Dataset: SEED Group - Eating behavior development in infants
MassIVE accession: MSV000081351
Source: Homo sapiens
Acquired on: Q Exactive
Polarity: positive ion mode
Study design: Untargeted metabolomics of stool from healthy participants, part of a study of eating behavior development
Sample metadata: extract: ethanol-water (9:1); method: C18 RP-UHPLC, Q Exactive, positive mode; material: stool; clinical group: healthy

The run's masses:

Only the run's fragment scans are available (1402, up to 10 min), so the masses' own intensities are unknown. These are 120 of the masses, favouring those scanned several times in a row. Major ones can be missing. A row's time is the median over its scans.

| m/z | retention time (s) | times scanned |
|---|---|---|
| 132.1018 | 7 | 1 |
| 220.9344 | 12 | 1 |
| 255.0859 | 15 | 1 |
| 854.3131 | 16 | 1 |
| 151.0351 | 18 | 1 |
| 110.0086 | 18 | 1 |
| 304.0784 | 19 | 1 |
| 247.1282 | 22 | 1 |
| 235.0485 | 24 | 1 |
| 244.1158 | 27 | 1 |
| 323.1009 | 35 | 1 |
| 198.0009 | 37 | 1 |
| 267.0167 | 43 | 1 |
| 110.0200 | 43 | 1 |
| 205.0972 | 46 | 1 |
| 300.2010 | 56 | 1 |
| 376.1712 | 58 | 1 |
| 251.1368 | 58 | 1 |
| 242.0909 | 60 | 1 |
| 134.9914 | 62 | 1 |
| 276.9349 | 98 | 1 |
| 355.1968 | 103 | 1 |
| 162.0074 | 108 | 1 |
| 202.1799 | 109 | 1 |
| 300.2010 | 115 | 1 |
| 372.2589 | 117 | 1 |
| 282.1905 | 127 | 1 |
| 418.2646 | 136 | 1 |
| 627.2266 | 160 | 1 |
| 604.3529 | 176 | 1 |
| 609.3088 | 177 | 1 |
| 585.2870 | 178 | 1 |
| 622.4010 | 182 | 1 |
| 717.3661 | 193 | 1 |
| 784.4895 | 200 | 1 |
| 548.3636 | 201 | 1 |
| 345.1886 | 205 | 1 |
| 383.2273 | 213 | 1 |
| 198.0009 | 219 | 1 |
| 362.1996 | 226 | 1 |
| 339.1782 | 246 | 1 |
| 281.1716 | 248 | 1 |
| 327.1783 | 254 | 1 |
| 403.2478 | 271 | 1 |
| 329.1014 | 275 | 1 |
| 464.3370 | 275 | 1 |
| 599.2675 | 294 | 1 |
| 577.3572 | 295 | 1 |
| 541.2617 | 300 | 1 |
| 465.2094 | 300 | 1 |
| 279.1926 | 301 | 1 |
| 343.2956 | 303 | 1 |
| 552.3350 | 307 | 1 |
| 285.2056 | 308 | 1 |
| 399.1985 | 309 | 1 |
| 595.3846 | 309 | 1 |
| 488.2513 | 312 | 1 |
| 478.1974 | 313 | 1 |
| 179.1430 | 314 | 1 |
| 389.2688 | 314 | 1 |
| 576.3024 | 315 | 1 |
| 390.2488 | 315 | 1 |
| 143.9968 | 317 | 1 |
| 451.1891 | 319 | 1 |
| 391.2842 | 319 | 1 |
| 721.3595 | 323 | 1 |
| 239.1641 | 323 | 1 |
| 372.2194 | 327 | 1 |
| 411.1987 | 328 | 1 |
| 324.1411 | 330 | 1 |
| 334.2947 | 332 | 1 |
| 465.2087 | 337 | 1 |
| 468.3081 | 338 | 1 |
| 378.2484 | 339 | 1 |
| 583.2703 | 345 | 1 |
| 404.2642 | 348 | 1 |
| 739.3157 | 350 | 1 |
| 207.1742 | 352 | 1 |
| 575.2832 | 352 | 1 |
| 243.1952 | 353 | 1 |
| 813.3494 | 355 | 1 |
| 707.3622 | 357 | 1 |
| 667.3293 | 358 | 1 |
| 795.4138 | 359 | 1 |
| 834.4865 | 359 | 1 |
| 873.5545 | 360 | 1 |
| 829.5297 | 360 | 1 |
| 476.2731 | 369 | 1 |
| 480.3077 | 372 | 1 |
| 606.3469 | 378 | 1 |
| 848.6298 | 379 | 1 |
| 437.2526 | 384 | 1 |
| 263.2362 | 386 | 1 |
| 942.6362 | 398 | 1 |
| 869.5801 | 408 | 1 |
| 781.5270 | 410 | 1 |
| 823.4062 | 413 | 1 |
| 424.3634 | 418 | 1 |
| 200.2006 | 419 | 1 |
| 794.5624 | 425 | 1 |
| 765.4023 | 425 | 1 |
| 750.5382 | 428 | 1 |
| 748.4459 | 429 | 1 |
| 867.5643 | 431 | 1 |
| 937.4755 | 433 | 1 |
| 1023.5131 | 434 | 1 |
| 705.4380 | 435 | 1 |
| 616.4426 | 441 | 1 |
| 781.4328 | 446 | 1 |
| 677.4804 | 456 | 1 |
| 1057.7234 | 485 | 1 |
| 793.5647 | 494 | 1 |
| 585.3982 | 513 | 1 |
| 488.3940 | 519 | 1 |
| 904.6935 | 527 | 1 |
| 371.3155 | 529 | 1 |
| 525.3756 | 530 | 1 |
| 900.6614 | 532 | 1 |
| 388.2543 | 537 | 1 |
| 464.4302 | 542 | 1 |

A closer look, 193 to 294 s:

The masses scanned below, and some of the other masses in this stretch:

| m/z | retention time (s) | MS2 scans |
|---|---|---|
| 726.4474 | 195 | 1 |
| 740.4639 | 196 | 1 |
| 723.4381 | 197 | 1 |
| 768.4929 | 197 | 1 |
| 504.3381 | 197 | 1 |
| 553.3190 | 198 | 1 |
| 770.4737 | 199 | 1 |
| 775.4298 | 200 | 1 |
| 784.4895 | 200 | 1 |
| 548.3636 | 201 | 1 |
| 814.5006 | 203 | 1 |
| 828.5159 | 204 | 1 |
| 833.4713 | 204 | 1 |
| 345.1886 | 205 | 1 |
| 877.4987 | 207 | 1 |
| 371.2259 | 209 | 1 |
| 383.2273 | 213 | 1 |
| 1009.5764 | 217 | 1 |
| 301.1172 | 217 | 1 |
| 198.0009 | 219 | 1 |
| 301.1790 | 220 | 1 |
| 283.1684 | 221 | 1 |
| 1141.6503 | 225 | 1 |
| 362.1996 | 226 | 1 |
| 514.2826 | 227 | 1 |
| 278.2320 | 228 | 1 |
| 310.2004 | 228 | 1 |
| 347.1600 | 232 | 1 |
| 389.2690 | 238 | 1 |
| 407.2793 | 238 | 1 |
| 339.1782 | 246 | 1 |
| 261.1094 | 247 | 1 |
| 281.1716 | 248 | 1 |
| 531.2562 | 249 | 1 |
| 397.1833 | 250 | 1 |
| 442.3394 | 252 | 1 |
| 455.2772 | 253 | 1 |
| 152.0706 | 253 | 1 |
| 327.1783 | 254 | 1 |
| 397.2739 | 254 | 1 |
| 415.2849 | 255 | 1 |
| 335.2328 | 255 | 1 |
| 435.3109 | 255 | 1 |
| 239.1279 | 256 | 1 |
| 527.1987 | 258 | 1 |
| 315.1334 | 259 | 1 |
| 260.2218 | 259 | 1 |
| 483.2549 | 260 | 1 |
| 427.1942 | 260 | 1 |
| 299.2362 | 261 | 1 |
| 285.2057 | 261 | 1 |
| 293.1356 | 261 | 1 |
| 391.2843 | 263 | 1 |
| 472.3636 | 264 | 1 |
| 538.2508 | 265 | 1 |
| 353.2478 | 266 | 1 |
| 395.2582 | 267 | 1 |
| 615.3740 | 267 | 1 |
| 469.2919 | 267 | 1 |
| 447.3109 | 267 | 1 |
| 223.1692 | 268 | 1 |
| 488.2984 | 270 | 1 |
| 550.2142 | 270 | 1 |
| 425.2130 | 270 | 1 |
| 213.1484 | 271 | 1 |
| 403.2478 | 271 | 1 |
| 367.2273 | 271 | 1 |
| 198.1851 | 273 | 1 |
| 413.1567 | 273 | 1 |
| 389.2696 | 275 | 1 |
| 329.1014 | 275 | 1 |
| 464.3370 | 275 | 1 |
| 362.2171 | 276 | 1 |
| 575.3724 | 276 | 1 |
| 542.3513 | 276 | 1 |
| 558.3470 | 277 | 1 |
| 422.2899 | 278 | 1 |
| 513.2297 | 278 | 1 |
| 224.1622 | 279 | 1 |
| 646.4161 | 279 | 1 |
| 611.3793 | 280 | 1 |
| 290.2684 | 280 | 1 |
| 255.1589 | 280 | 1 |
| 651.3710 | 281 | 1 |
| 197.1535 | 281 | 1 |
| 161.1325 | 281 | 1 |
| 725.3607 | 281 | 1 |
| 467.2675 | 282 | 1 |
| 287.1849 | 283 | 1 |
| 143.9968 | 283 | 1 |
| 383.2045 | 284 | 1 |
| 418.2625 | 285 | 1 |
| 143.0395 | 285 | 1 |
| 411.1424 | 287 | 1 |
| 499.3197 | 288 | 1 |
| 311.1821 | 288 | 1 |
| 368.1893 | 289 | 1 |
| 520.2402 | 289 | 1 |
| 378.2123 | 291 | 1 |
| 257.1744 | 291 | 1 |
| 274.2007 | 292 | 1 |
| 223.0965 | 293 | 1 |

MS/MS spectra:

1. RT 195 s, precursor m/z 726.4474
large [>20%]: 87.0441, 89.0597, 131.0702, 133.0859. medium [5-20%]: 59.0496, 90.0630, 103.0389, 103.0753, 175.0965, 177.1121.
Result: Ion C31H68NO17+, likely [M+NH4]+ of C31H64O17; structure open. Class: Glycerolipids.
Ranked candidates for C31H64O17 [M+NH4]+: OCCOCCOCCOCCOCCOCCOCCOCC(O)COCCOCCOCCOCCOCCOCCOCCO (in silico), p=7% | OCCOCCOCCOCCOCCOCCOCCOCCOCC(O)COCCOCCOCCOCCOCCOCCO (in silico), p=3% | not listed, p=90%
Annotated peaks: 59.0496 C3H7O+ | 87.0441 C4H7O2+ | 89.0597 C4H9O2+ | 103.0389 C4H7O3+ | 103.0753 C5H11O2+ | 131.0702 C6H11O3+ | 175.0965 C8H15O4+ | 177.1121 C8H17O4+

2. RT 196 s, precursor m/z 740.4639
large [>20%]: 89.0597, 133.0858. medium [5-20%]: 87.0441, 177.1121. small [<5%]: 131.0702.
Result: Likely HO-PEG16-OH, OCCOCCOCCOCCOCCOCCOCCOCCOCCOCCOCCOCCOCCOCCOCCOCCO (C32H66O17, [M+NH4]+).
Ranked candidates for C32H66O17 [M+NH4]+: HO-PEG16-OH, OCCOCCOCCOCCOCCOCCOCCOCCOCCOCCOCCOCCOCCOCCOCCOCCO, p=84% | not listed, p=16%
Annotated peaks: 87.0441 C4H7O2+ | 89.0597 C4H9O2+ (piece *CCOCCO) | 131.0702 C6H11O3+ | 177.1121 C8H17O4+ (piece *CCOCCOCCOCCO)

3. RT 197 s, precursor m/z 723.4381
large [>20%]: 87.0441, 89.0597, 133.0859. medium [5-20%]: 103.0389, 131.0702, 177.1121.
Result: Elutes with scan 2, and together they fit one molecule, C32H66O17, as [M+NH4]+ there and [M+H]+ here. HO-PEG16-OH, OCCOCCOCCOCCOCCOCCOCCOCCOCCOCCOCCOCCOCCOCCOCCOCCO; C32H66O17, [M+H]+. No standard was run. Class: Organooxygen compounds.
Ranked candidates for C32H66O17 [M+H]+: HO-PEG16-OH, OCCOCCOCCOCCOCCOCCOCCOCCOCCOCCOCCOCCOCCOCCOCCOCCO, p=94% | not listed, p=6%
Annotated peaks: 87.0441 C4H7O2+ | 89.0597 C4H9O2+ (piece *CCOCCO) | 103.0389 C4H7O3+ | 131.0702 C6H11O3+ | 177.1121 C8H17O4+ (piece *CCOCCOCCOCCO)

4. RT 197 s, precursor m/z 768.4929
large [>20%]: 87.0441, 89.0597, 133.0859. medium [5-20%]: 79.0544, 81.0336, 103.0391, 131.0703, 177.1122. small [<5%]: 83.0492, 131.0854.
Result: Ion C34H74NO17+, likely [M+NH4]+ of C34H70O17; structure open. This scan alone may not settle the call.
Annotated peaks: 79.0544 C6H7+ | 81.0336 C5H5O+ | 83.0492 C5H7O+ | 87.0441 C4H7O2+ | 89.0597 C4H9O2+ | 103.0391 C4H7O3+ | 131.0703 C6H11O3+ | 131.0854 C10H11+ | 177.1122 C8H17O4+

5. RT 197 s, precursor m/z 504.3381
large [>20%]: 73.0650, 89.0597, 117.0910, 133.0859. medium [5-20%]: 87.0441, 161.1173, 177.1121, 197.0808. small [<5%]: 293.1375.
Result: [M+NH4]+ of C22H46O11; best candidate, uncertain: CCOCCOCCOCCOCCOCCOCCOCCOCCOCCOCCO.
Ranked candidates for C22H46O11 [M+NH4]+: CCOCCOCCOCCOCCOCCOCCOCCOCCOCCOCCO, p=61% | not listed, p=39%
Annotated peaks: 73.0650 C4H9O+ | 87.0441 C4H7O2+ | 89.0597 C4H9O2+ | 117.0910 C6H13O2+ | 161.1173 C8H17O3+ | 177.1121 C8H17O4+ | 197.0808 C10H13O4+

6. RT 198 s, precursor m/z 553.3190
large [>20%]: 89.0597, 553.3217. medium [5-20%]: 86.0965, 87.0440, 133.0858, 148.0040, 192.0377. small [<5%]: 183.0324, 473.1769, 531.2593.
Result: Low-mass fragments fit 89.0597 C4H9O2+, 87.0440 C4H7O2+, 86.0965 C5H12N+. Possible markers: 89.0597 (polyethylene glycol unit), 86.0965 (leucine or isoleucine immonium).

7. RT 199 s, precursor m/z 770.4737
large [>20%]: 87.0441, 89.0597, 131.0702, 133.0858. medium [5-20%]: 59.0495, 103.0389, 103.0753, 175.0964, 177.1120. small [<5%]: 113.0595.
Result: Ion formula probably C33H72NO18+.
Annotated peaks: 59.0495 C3H7O+ | 87.0441 C4H7O2+ | 89.0597 C4H9O2+ | 103.0389 C4H7O3+ | 103.0753 C5H11O2+ | 113.0595 C6H9O2+ | 131.0702 C6H11O3+ | 175.0964 C8H15O4+ | 177.1120 C8H17O4+

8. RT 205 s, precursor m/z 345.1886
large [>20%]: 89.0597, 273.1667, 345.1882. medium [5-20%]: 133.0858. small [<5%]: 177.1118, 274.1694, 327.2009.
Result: Ion C15H30NaO7+, likely [M+Na]+ of C15H30O7; structure open.
Ranked candidates for C15H30O7 [M+Na]+: CCCCOCCOCCOCCOCCOCCC(=O)O, p=40% | CC(O)COC(C)COC(C)COC(C)COCCC(=O)O, p=5% | CC(O)COC(C)COC(C)COC(C)COC(C)C(=O)O (in silico), p=4% | not listed, p=51%
Annotated peaks: 89.0597 C4H9O2+ | 177.1118 C8H17O4+ | 273.1667 C12H26NaO5+ loss of C3H4O2 | 345.1882 C15H30NaO7+ precursor

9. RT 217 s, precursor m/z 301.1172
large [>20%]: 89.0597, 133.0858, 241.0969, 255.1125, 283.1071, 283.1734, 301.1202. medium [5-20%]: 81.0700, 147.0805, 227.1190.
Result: Composition C16H17N2O4+; not identified further.
Annotated peaks: 81.0700 C6H9+ | 147.0805 C10H11O+ | 227.1190 C14H15N2O+ loss of C2H2O3 | 241.0969 C14H13N2O2+ loss of C2H4O2 | 255.1125 C15H15N2O2+ loss of CH2O2 | 283.1071 C16H15N2O3+ loss of H2O | 301.1202 C16H17N2O4+ precursor

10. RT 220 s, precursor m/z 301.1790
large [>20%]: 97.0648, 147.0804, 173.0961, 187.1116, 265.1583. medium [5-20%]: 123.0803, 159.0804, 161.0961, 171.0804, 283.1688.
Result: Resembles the [M+H-H2O]+ spectrum of prednisolone (CC12C=CC(=O)C=C1CCC1C2C(O)CC2(C)C1CCC2(O)C(=O)CO, m/z 343.1904); the precursor differs by -C2H2O. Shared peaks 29, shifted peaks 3. That gives C19H25O3+. The formula is firmer than the structure.
Annotated peaks: 123.0803 C8H11O+ | 147.0804 C10H11O+ | 159.0804 C11H11O+ | 161.0961 C11H13O+ | 171.0804 C12H11O+ | 173.0961 C12H13O+ | 187.1116 C13H15O+ | 265.1583 C19H21O+ loss of 2 H2O | 283.1688 C19H23O2+ loss of H2O

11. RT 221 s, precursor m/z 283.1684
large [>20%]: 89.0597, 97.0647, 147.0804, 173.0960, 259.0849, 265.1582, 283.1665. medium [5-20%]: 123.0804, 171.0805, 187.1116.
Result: Composition C19H23O2+; not identified further. Class: Steroids and steroid derivatives.
Annotated peaks: 97.0647 C6H9O+ | 123.0804 C8H11O+ | 147.0804 C10H11O+ | 171.0805 C12H11O+ | 173.0960 C12H13O+ | 187.1116 C13H15O+ loss of C6H8O | 265.1582 C19H21O+ loss of H2O | 283.1665 C19H23O2+ precursor

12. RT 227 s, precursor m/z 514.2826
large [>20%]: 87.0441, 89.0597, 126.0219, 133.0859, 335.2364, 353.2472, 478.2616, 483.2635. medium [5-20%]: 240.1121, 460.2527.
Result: Composition C26H44NO7S+; not identified further.
Annotated peaks: 87.0441 C4H7O2+ | 126.0219 C2H8NO3S+ | 335.2364 C24H31O+ | 353.2472 C24H33O2+ | 460.2527 C26H38NO4S+ loss of 3 H2O | 478.2616 C26H40NO5S+ loss of 2 H2O | 483.2635 C25H41NO6S+•

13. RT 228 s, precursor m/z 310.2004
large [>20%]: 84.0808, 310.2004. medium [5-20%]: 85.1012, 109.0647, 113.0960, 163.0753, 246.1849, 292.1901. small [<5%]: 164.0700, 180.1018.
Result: Ion formula probably C17H28NO4+.
Annotated peaks: 84.0808 C5H10N+ | 85.1012 C6H13+ | 109.0647 C7H9O+ | 113.0960 C7H13O+ | 163.0753 C10H11O2+ | 164.0700 C9H10NO2+ | 180.1018 C10H14NO2+ | 246.1849 C16H24NO+ loss of CH2O2 + H2O | 292.1901 C17H26NO3+ loss of H2O | 310.2004 C17H28NO4+ precursor

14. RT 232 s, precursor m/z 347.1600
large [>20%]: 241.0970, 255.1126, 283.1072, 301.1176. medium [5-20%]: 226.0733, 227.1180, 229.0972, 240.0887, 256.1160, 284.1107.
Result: Ion C18H23N2O5+, likely [M+H]+ of C18H22N2O5; structure open.
Annotated peaks: 227.1180 C14H15N2O+ | 229.0972 C13H13N2O2+ | 241.0970 C14H13N2O2+ | 255.1126 C15H15N2O2+ loss of C3H8O3 | 283.1072 C16H15N2O3+ | 301.1176 C16H17N2O4+ loss of C2H6O

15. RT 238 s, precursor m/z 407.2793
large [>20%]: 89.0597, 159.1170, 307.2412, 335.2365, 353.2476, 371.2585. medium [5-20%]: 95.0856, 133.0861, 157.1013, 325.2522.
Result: C24H38O5, [M+H]+: 3-alpha-7-beta-12-keto or an isomer (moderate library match). CC12CCC(O)CC1CC(O)C1C2CC(=O)C2(C)C(C(C)CCC(=O)O)CCC12.
Annotated peaks: 95.0856 C7H11+ | 157.1013 C12H13+ | 159.1170 C12H15+ | 307.2412 C23H31+ | 325.2522 C23H33O+ | 335.2365 C24H31O+ | 353.2476 C24H33O2+ loss of 3 H2O | 371.2585 C24H35O3+ loss of 2 H2O

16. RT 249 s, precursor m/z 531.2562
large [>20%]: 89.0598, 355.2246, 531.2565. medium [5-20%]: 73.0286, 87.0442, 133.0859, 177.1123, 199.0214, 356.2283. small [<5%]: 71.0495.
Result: Ion C27H40NaO9+, likely [M+Na]+ of C27H40O9; structure open.
Ranked candidates for C27H40O9 [M+Na]+: CC12CCC(O)CC1=CCC1C2CCC2(C)C(C(=O)COC3OC(C(=O)O)C(O)C(O)C3O)CCC12, p=39% | CC(=O)C1(O)CCC2C3CCC4CC(OC5OC(C(=O)O)C(O)C(O)C5O)=CCC4(C)C3CCC21C, p=4% | not listed, p=57%
Annotated peaks: 71.0495 C4H7O+ | 73.0286 C3H5O2+ | 87.0442 C4H7O2+ | 89.0598 C4H9O2+ | 177.1123 C8H17O4+ | 199.0214 C6H8NaO6+ | 355.2246 C21H32NaO3+ | 531.2565 C27H40NaO9+ precursor

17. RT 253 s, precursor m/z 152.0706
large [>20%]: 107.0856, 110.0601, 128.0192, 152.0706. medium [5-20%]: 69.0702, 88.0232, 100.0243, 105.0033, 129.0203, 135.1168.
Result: Ion C8H10NO2+, likely [M+H]+ of C8H9NO2; structure open.
Ranked candidates for C8H9NO2 [M+H]+: Acetaminophen, CC(=O)Nc1ccc(O)cc1, p=26% | 3-Acetamidophenol, CC(=O)Nc1cccc(O)c1, p=21% | N-[(E)-2-(furan-3-yl)ethenyl]acetamide, CC(=O)NC=Cc1ccoc1, p=19% | not listed, p=34%
Annotated peaks: 69.0702 C5H9+ loss of C3HNO2 | 110.0601 C6H8NO+ loss of C2H2O | 152.0706 C8H10NO2+ precursor

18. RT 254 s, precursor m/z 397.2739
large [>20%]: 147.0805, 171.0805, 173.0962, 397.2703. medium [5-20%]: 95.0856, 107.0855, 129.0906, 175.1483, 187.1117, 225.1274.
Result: Formula only (level 4): ion C26H37O3+; adduct uncertain.
Annotated peaks: 95.0856 C7H11+ | 107.0855 C8H11+ | 129.0906 C7H13O2+ | 147.0805 C10H11O+ | 171.0805 C12H11O+ | 173.0962 C12H13O+ | 175.1483 C13H19+ | 187.1117 C13H15O+ | 225.1274 C16H17O+ | 397.2703 C26H37O3+ precursor

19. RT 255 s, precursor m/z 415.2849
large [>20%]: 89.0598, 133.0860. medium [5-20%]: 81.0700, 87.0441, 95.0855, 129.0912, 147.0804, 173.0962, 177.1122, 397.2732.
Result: Ion formula probably C26H39O4+. This scan alone may not settle the call.
Annotated peaks: 81.0700 C6H9+ | 87.0441 C4H7O2+ | 95.0855 C7H11+ | 129.0912 C7H13O2+ | 147.0804 C10H11O+ | 173.0962 C12H13O+ | 397.2732 C26H37O3+ loss of H2O

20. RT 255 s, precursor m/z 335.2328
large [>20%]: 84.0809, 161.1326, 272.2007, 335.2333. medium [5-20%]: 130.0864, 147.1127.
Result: Level 3: related to the [M+H]+ ion of a known compound, CCCCCCC(=O)NC(CCCCN)C(=O)O, with +C6H4 (+76.0313 Da). 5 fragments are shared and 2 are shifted. That gives C19H30N2O3 ([M+H]+). The formula is firmer than the structure.
Annotated peaks: 84.0809 C5H10N+ | 130.0864 C6H12NO2+ | 147.1127 C6H15N2O2+ | 161.1326 C12H17+ | 272.2007 C18H26NO+ loss of CH5NO2 | 335.2333 C19H31N2O3+ precursor

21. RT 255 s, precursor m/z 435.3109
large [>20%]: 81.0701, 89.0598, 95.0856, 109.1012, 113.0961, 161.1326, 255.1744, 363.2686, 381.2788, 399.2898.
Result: Composition C26H43O5+; not identified further.
Annotated peaks: 81.0701 C6H9+ | 95.0856 C7H11+ | 109.1012 C8H13+ | 113.0961 C7H13O+ | 161.1326 C12H17+ | 363.2686 C26H35O+ | 381.2788 C26H37O2+ loss of 3 H2O | 399.2898 C26H39O3+ loss of 2 H2O

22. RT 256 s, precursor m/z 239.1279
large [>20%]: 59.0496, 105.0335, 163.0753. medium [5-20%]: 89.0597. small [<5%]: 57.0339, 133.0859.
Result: Ion C13H19O4+, likely [M+H]+ of C13H18O4; structure open.
Ranked candidates for C13H18O4 [M+H]+: 2-[2-(2-methoxyethoxy)ethoxy]-1-phenylethanone, COCCOCCOCC(=O)c1ccccc1, p=14% | 1-(2-hydroxypropoxy)propan-2-yl benzoate, CC(O)COCC(C)OC(=O)c1ccccc1, p=9% | not listed, p=77%
Annotated peaks: 57.0339 C3H5O+ | 59.0496 C3H7O+ | 89.0597 C4H9O2+ | 105.0335 C7H5O+ | 163.0753 C10H11O2+ loss of C3H8O2

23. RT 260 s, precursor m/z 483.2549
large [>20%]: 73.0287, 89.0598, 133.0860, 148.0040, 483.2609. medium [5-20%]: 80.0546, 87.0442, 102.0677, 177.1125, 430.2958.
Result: Low-mass fragments fit 89.0598 C4H9O2+, 87.0442 C4H7O2+, 73.0287 C3H5O2+. Possible markers: 89.0598 (polyethylene glycol unit).

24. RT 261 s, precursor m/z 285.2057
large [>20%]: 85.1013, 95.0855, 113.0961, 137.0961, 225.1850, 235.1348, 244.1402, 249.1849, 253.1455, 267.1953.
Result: Composition C16H29O4+; not identified further.
Ranked candidates for C16H28O4 [M+H]+: Koninginin A, CCCCCCC1OC23OC1CCC2C(O)CCC3O, p=8% | 10-Hexyl-11,12-dioxatricyclo[7.2.1.01,6]dodecane-2,3-diol, CCCCCCC1OC23OC1CCC2CCC(O)C3O, p=3% | not listed, p=89%
Annotated peaks: 85.1013 C6H13+ | 95.0855 C7H11+ | 113.0961 C7H13O+ | 137.0961 C9H13O+ | 225.1850 C14H25O2+ loss of C2H4O2 | 249.1849 C16H25O2+ loss of 2 H2O | 267.1953 C16H27O3+ loss of H2O

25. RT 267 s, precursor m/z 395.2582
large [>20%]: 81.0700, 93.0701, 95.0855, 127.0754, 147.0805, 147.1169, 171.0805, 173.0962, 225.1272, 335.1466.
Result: Ion formula probably C26H35O3+. This ion alone may not settle the call.
Annotated peaks: 81.0700 C6H9+ | 93.0701 C7H9+ | 95.0855 C7H11+ | 127.0754 C7H11O2+ | 147.0805 C10H11O+ | 147.1169 C11H15+ | 171.0805 C12H11O+ | 173.0962 C12H13O+ | 225.1272 C16H17O+

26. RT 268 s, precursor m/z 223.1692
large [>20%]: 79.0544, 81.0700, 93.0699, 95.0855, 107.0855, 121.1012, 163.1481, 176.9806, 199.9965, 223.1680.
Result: Composition C14H23O2+; not identified further.
Annotated peaks: 79.0544 C6H7+ | 81.0700 C6H9+ | 93.0699 C7H9+ | 95.0855 C7H11+ | 107.0855 C8H11+ | 121.1012 C9H13+ | 163.1481 C12H19+ loss of C2H4O2 | 223.1680 C14H23O2+ precursor

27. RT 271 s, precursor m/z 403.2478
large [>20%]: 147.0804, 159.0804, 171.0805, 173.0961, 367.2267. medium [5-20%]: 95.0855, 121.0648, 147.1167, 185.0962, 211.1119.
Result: Ion C24H35O5+, likely [M+H]+ of C24H34O5; structure open.
Annotated peaks: 95.0855 C7H11+ | 121.0648 C8H9O+ | 147.0804 C10H11O+ | 147.1167 C11H15+ | 159.0804 C11H11O+ | 171.0805 C12H11O+ | 173.0961 C12H13O+ | 185.0962 C13H13O+ | 211.1119 C15H15O+ | 367.2267 C24H31O3+ loss of 2 H2O

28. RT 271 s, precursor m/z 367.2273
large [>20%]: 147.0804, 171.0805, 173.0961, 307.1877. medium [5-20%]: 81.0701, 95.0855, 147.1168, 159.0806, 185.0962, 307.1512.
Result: Appears at about the same time as scan 27, and together they fit one molecule, C24H34O5, as [M+H]+ there and [M+H-2H2O]+ here. That would make the ion C24H31O3+.
Annotated peaks: 81.0701 C6H9+ | 95.0855 C7H11+ | 147.0804 C10H11O+ | 147.1168 C11H15+ | 159.0806 C11H11O+ | 171.0805 C12H11O+ | 173.0961 C12H13O+ | 185.0962 C13H13O+

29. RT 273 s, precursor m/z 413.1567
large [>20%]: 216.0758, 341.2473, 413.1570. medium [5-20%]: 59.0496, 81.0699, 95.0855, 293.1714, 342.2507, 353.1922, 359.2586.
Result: Ion C21H26NaO7+, likely [M+Na]+ of C21H26O7; structure open.
Annotated peaks: 59.0496 C3H7O+ | 81.0699 C6H9+ | 95.0855 C7H11+ | 216.0758 C11H13NaO3+• | 413.1570 C21H26NaO7+ precursor

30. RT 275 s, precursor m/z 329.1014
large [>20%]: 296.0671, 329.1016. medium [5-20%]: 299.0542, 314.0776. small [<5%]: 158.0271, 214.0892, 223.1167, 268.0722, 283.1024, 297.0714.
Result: Ion C18H17O6+, likely [M+H]+ of C18H16O6; structure open.
Annotated peaks: 268.0722 C16H12O4+• | 296.0671 C17H12O5+• | 299.0542 C16H11O6+ loss of C2H6 | 314.0776 C17H14O6+• | 329.1016 C18H17O6+ precursor

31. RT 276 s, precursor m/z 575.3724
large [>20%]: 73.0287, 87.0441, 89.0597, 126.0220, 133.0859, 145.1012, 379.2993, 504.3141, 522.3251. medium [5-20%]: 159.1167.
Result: [M+NH4]+ of C29H51NO7S; a weak lead is CC(CCCC(C)C1CCC2C3C(O)CC4CC(O)CCC4(C)C3CC(O)C12C)C(=O)NCCS(=O)(=O)O or something close to it. Class: Steroids and steroid derivatives.
Ranked candidates for C29H51NO7S [M+NH4]+: CC(CCCC(C)C1CCC2C3C(O)CC4CC(O)CCC4(C)C3CC(O)C12C)C(=O)NCCS(=O)(=O)O, p=34% | not listed, p=66%
Annotated peaks: 73.0287 C3H5O2+ | 87.0441 C4H7O2+ | 126.0220 C2H8NO3S+ | 145.1012 C11H13+ | 159.1167 C12H15+ | 504.3141 C29H46NO4S+ | 522.3251 C29H48NO5S+ loss of 2 H2O + NH3

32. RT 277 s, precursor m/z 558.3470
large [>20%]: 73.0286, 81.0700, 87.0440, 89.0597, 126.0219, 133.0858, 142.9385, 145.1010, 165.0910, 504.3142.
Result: Appears at about the same time as scan 31, and together they fit one molecule, C29H51NO7S, as [M+NH4]+ there and [M+H]+ here. The ion is then C29H52NO7S+.
Annotated peaks: 73.0286 C3H5O2+ | 81.0700 C6H9+ | 87.0440 C4H7O2+ | 126.0219 C2H8NO3S+ | 145.1010 C11H13+ | 165.0910 C10H13O2+ | 504.3142 C29H46NO4S+ loss of 3 H2O

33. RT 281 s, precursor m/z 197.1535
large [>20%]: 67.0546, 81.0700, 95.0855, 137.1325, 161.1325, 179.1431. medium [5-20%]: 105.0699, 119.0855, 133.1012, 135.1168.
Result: Composition C12H21O2+; not identified further.
Annotated peaks: 67.0546 C5H7+ | 81.0700 C6H9+ | 95.0855 C7H11+ | 105.0699 C8H9+ | 119.0855 C9H11+ | 135.1168 C10H15+ loss of C2H6O2 | 137.1325 C10H17+ loss of C2H4O2 | 161.1325 C12H17+ loss of 2 H2O | 179.1431 C12H19O+ loss of H2O

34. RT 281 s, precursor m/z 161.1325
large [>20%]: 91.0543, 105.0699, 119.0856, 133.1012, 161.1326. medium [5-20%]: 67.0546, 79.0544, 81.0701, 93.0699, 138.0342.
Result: Composition C12H17+; not identified further.
Annotated peaks: 67.0546 C5H7+ loss of C7H10 | 79.0544 C6H7+ loss of C6H10 | 81.0701 C6H9+ loss of C6H8 | 91.0543 C7H7+ loss of C5H10 | 93.0699 C7H9+ loss of C5H8 | 105.0699 C8H9+ loss of C4H8 | 119.0856 C9H11+ loss of C3H6 | 161.1326 C12H17+ precursor

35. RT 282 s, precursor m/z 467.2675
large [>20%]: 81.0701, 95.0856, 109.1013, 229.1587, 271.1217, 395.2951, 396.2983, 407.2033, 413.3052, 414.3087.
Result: Low-mass fragments fit 109.1013 C8H13+, 95.0856 C7H11+, 81.0701 C6H9+.

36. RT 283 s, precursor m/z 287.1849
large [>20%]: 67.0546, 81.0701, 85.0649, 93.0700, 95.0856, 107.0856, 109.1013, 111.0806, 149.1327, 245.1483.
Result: Ion C15H27O5+, likely [M+H]+ of C15H26O5; structure open.
Annotated peaks: 67.0546 C5H7+ | 81.0701 C6H9+ | 85.0649 C5H9O+ | 93.0700 C7H9+ | 95.0856 C7H11+ | 107.0856 C8H11+ | 109.1013 C8H13+ | 111.0806 C7H11O+ | 149.1327 C11H17+

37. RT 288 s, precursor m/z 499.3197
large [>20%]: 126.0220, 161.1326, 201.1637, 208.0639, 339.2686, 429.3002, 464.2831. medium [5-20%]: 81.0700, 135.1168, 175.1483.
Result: Ion formula probably C26H47N2O5S+.
Ranked candidates: CC(CCC(=O)NCCS(=O)(=O)O)C1CCC2C3CC=C4CC(O)CCC4(C)C3CCC12C as [M+NH4]+, p=9% | CC(CCC(=O)NCCS(=O)(=O)O)C1CCC2C3C(O)CC4CC=CCC4(C)C3CCC12C as [M+NH4]+ (in silico), p=3% | CC(CCC(=O)NCCS(=O)(=O)O)C1CCC2C3C(O)CC4CC(N)CCC4(C)C3CCC12C as [M+H]+, p=3% | not listed, p=85%
Annotated peaks: 81.0700 C6H9+ | 126.0220 C2H8NO3S+ | 135.1168 C10H15+ | 161.1326 C12H17+ | 175.1483 C13H19+ | 201.1637 C15H21+ | 208.0639 C7H14NO4S+ | 339.2686 C24H35O+ | 464.2831 C26H42NO4S+ loss of H2O + NH3

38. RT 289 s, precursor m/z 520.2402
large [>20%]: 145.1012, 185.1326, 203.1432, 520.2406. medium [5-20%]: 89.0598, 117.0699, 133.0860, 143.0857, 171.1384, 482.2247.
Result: Ranked ion formulas (unconfirmed): C23H38NO12+, score 0.82. If C23H38NO12+: assigned ions: 482.2247 C20H36NO12+, 203.1432 C14H19O+, 185.1326 C14H17+, 171.1384 C10H19O2+, 145.1012 C11H13+, 143.0857 C11H11+, 117.0699 C9H9+, 89.0598 C4H9O2+.

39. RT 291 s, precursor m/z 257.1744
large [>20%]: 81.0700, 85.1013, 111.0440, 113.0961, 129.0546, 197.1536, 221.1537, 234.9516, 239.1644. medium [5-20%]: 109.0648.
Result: Composition C14H25O4+; not identified further.
Annotated peaks: 81.0700 C6H9+ | 85.1013 C6H13+ | 109.0648 C7H9O+ | 111.0440 C6H7O2+ | 113.0961 C7H13O+ | 129.0546 C6H9O3+ | 197.1536 C12H21O2+ loss of C2H4O2 | 221.1537 C14H21O2+ loss of 2 H2O | 239.1644 C14H23O3+ loss of H2O

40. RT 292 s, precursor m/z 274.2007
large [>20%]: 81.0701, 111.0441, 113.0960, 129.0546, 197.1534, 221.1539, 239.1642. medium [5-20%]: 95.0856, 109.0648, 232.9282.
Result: Composition C14H28NO4+; not identified further.
Annotated peaks: 81.0701 C6H9+ | 95.0856 C7H11+ | 109.0648 C7H9O+ | 111.0441 C6H7O2+ | 113.0960 C7H13O+ | 129.0546 C6H9O3+ | 197.1534 C12H21O2+ loss of C2H7NO2 | 221.1539 C14H21O2+ loss of 2 H2O + NH3 | 239.1642 C14H23O3+ loss of H2O + NH3

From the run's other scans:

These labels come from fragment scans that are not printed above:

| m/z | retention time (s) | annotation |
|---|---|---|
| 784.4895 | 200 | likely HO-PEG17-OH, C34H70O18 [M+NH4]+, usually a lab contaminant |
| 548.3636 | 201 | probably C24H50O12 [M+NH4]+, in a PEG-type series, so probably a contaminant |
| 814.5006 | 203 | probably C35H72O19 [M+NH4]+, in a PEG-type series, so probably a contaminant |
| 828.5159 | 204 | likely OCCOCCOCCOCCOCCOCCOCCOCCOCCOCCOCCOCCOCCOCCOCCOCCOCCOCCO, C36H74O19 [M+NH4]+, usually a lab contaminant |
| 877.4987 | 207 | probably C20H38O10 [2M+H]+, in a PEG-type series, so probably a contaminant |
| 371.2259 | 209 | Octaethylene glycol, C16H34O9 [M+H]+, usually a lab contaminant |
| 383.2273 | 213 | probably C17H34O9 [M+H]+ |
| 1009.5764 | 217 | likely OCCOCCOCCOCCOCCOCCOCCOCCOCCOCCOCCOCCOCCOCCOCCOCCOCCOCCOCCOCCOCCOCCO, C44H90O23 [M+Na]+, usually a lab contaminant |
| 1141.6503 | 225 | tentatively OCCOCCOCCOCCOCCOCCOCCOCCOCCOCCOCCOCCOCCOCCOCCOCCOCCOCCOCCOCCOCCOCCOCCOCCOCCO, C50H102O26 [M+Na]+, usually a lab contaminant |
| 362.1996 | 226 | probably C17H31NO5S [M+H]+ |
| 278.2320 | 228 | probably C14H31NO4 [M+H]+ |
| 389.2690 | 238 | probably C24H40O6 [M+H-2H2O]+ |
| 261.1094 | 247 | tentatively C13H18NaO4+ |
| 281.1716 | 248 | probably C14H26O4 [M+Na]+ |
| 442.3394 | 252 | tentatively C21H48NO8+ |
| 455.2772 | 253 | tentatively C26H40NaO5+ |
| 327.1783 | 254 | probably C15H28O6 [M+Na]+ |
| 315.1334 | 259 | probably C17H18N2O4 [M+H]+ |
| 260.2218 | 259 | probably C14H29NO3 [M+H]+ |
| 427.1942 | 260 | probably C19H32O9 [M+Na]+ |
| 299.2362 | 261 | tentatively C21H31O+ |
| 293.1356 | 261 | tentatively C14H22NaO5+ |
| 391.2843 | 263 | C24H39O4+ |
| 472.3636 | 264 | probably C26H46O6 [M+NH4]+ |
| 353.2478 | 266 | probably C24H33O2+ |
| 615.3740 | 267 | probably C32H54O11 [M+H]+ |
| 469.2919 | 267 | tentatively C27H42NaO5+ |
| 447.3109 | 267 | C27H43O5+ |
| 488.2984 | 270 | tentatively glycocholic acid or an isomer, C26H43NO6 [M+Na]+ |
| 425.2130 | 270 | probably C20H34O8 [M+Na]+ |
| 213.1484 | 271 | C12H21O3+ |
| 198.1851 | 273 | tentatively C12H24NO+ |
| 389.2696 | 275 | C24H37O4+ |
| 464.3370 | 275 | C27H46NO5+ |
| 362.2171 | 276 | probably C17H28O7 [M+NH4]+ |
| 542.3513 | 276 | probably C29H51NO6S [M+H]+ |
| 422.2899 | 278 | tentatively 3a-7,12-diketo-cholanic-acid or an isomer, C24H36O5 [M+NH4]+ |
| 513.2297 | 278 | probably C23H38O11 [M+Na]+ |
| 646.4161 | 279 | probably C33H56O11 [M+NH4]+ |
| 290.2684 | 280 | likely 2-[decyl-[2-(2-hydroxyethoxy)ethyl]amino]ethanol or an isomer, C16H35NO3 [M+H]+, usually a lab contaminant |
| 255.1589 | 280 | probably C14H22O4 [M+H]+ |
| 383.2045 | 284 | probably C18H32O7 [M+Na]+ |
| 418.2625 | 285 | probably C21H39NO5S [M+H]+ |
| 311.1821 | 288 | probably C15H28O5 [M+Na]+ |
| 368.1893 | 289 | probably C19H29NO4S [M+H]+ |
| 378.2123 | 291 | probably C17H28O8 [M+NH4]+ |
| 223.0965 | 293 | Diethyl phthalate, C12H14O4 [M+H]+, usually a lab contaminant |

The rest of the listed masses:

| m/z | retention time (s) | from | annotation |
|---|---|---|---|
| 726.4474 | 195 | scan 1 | probably C31H64O17 [M+NH4]+, in a PEG-type series, so probably a contaminant |
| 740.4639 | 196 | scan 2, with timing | probably [M+NH4]+ of the molecule that gives 723.4381 (HO-PEG16-OH), usually a lab contaminant |
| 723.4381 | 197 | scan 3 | HO-PEG16-OH, C32H66O17 [M+H]+, usually a lab contaminant |
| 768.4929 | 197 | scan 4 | probably C34H70O17 [M+NH4]+, in a PEG-type series, so probably a contaminant |
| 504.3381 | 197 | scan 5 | tentatively CCOCCOCCOCCOCCOCCOCCOCCOCCOCCOCCO, C22H46O11 [M+NH4]+, usually a lab contaminant |
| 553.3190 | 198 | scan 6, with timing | probably [M+Na]+ of the molecule that gives 548.3636 (C24H50O12), in a PEG-type series, so probably a contaminant |
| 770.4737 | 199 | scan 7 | tentatively C33H72NO18+, in a PEG-type series, so probably a contaminant |
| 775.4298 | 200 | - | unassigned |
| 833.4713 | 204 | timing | probably [M+Na]+ of the molecule that gives 828.5159 (C36H74O19), usually a lab contaminant |
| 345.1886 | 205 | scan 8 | probably C15H30O7 [M+Na]+ |
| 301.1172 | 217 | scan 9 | C16H17N2O4+ |
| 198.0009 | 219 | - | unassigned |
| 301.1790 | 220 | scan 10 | C19H25O3+ |
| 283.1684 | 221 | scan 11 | C19H23O2+ |
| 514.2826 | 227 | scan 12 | C26H44NO7S+ |
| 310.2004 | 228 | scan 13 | tentatively C17H28NO4+ |
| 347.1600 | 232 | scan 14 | probably C18H22N2O5 [M+H]+ |
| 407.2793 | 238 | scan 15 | tentatively 3-alpha-7-beta-12-keto or an isomer, C24H38O5 [M+H]+ |
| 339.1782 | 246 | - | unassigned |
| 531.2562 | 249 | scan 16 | probably C27H40O9 [M+Na]+ |
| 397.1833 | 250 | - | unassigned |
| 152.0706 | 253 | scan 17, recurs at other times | probably C8H9NO2 [M+H]+ (perhaps background, or a peak's tail) |
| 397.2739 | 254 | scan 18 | C26H37O3+ |
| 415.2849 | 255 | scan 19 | tentatively C26H39O4+ |
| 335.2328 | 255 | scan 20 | probably C19H30N2O3 [M+H]+ |
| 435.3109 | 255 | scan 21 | C26H43O5+ |
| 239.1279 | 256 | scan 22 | probably C13H18O4 [M+H]+ |
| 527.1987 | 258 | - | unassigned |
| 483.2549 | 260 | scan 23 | unassigned |
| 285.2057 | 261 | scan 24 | C16H29O4+ |
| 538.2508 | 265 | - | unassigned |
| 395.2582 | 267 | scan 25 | tentatively C26H35O3+ |
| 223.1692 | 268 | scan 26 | C14H23O2+ |
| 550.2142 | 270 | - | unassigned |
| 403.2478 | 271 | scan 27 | probably C24H34O5 [M+H]+ |
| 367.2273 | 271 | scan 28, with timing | probably [M+H-2H2O]+ of the molecule that gives 403.2478 (C24H34O5) |
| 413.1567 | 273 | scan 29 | probably C21H26O7 [M+Na]+ |
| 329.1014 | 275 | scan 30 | probably C18H16O6 [M+H]+ |
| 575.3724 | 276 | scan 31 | tentatively CC(CCCC(C)C1CCC2C3C(O)CC4CC(O)CCC4(C)C3CC(O)C12C)C(=O)NCCS(=O)(=O)O or an isomer, C29H51NO7S [M+NH4]+ |
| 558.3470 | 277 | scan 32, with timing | probably [M+H]+ of the molecule that gives 575.3724 (C29H51NO7S) |
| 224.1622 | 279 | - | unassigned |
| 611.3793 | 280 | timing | probably [M+H-H2O]+ of the molecule that gives 646.4161 (C33H56O11) |
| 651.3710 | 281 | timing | probably [M+Na]+ of the molecule that gives 646.4161 (C33H56O11) |
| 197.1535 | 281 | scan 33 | C12H21O2+ |
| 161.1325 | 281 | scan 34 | C12H17+ |
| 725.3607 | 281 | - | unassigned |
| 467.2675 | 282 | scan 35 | unassigned |
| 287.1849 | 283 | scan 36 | probably C15H26O5 [M+H]+ |
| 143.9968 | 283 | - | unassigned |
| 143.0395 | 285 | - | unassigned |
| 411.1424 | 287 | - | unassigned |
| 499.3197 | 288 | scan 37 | tentatively C26H47N2O5S+ |
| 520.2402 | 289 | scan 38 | unassigned |
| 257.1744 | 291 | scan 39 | C14H25O4+ |
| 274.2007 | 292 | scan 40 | C14H28NO4+ |

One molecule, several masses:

- At 197 s, 2 masses probably come from one molecule, HO-PEG16-OH (C32H66O17), usually a lab contaminant: 723.4381 [M+H]+ and 740.4639 [M+NH4]+.
- At 201 s, 2 masses probably come from one molecule, C24H50O12, in a PEG-type series, so probably a contaminant: 548.3636 [M+NH4]+ and 553.3190 [M+Na]+.
- At 204 s, 2 masses probably come from one molecule, likely OCCOCCOCCOCCOCCOCCOCCOCCOCCOCCOCCOCCOCCOCCOCCOCCOCCOCCO (C36H74O19), usually a lab contaminant: 828.5159 [M+NH4]+ and 833.4713 [M+Na]+.
- At 271 s, 2 masses probably come from one molecule, C24H34O5: 403.2478 [M+H]+ and 367.2273 [M+H-2H2O]+.
- At 276 s, 2 masses probably come from one molecule, tentatively CC(CCCC(C)C1CCC2C3C(O)CC4CC(O)CCC4(C)C3CC(O)C12C)C(=O)NCCS(=O)(=O)O or an isomer (C29H51NO7S): 575.3724 [M+NH4]+ and 558.3470 [M+H]+.
- At 279 s, 3 masses probably come from one molecule, C33H56O11: 646.4161 [M+NH4]+, 651.3710 [M+Na]+ and 611.3793 [M+H-H2O]+.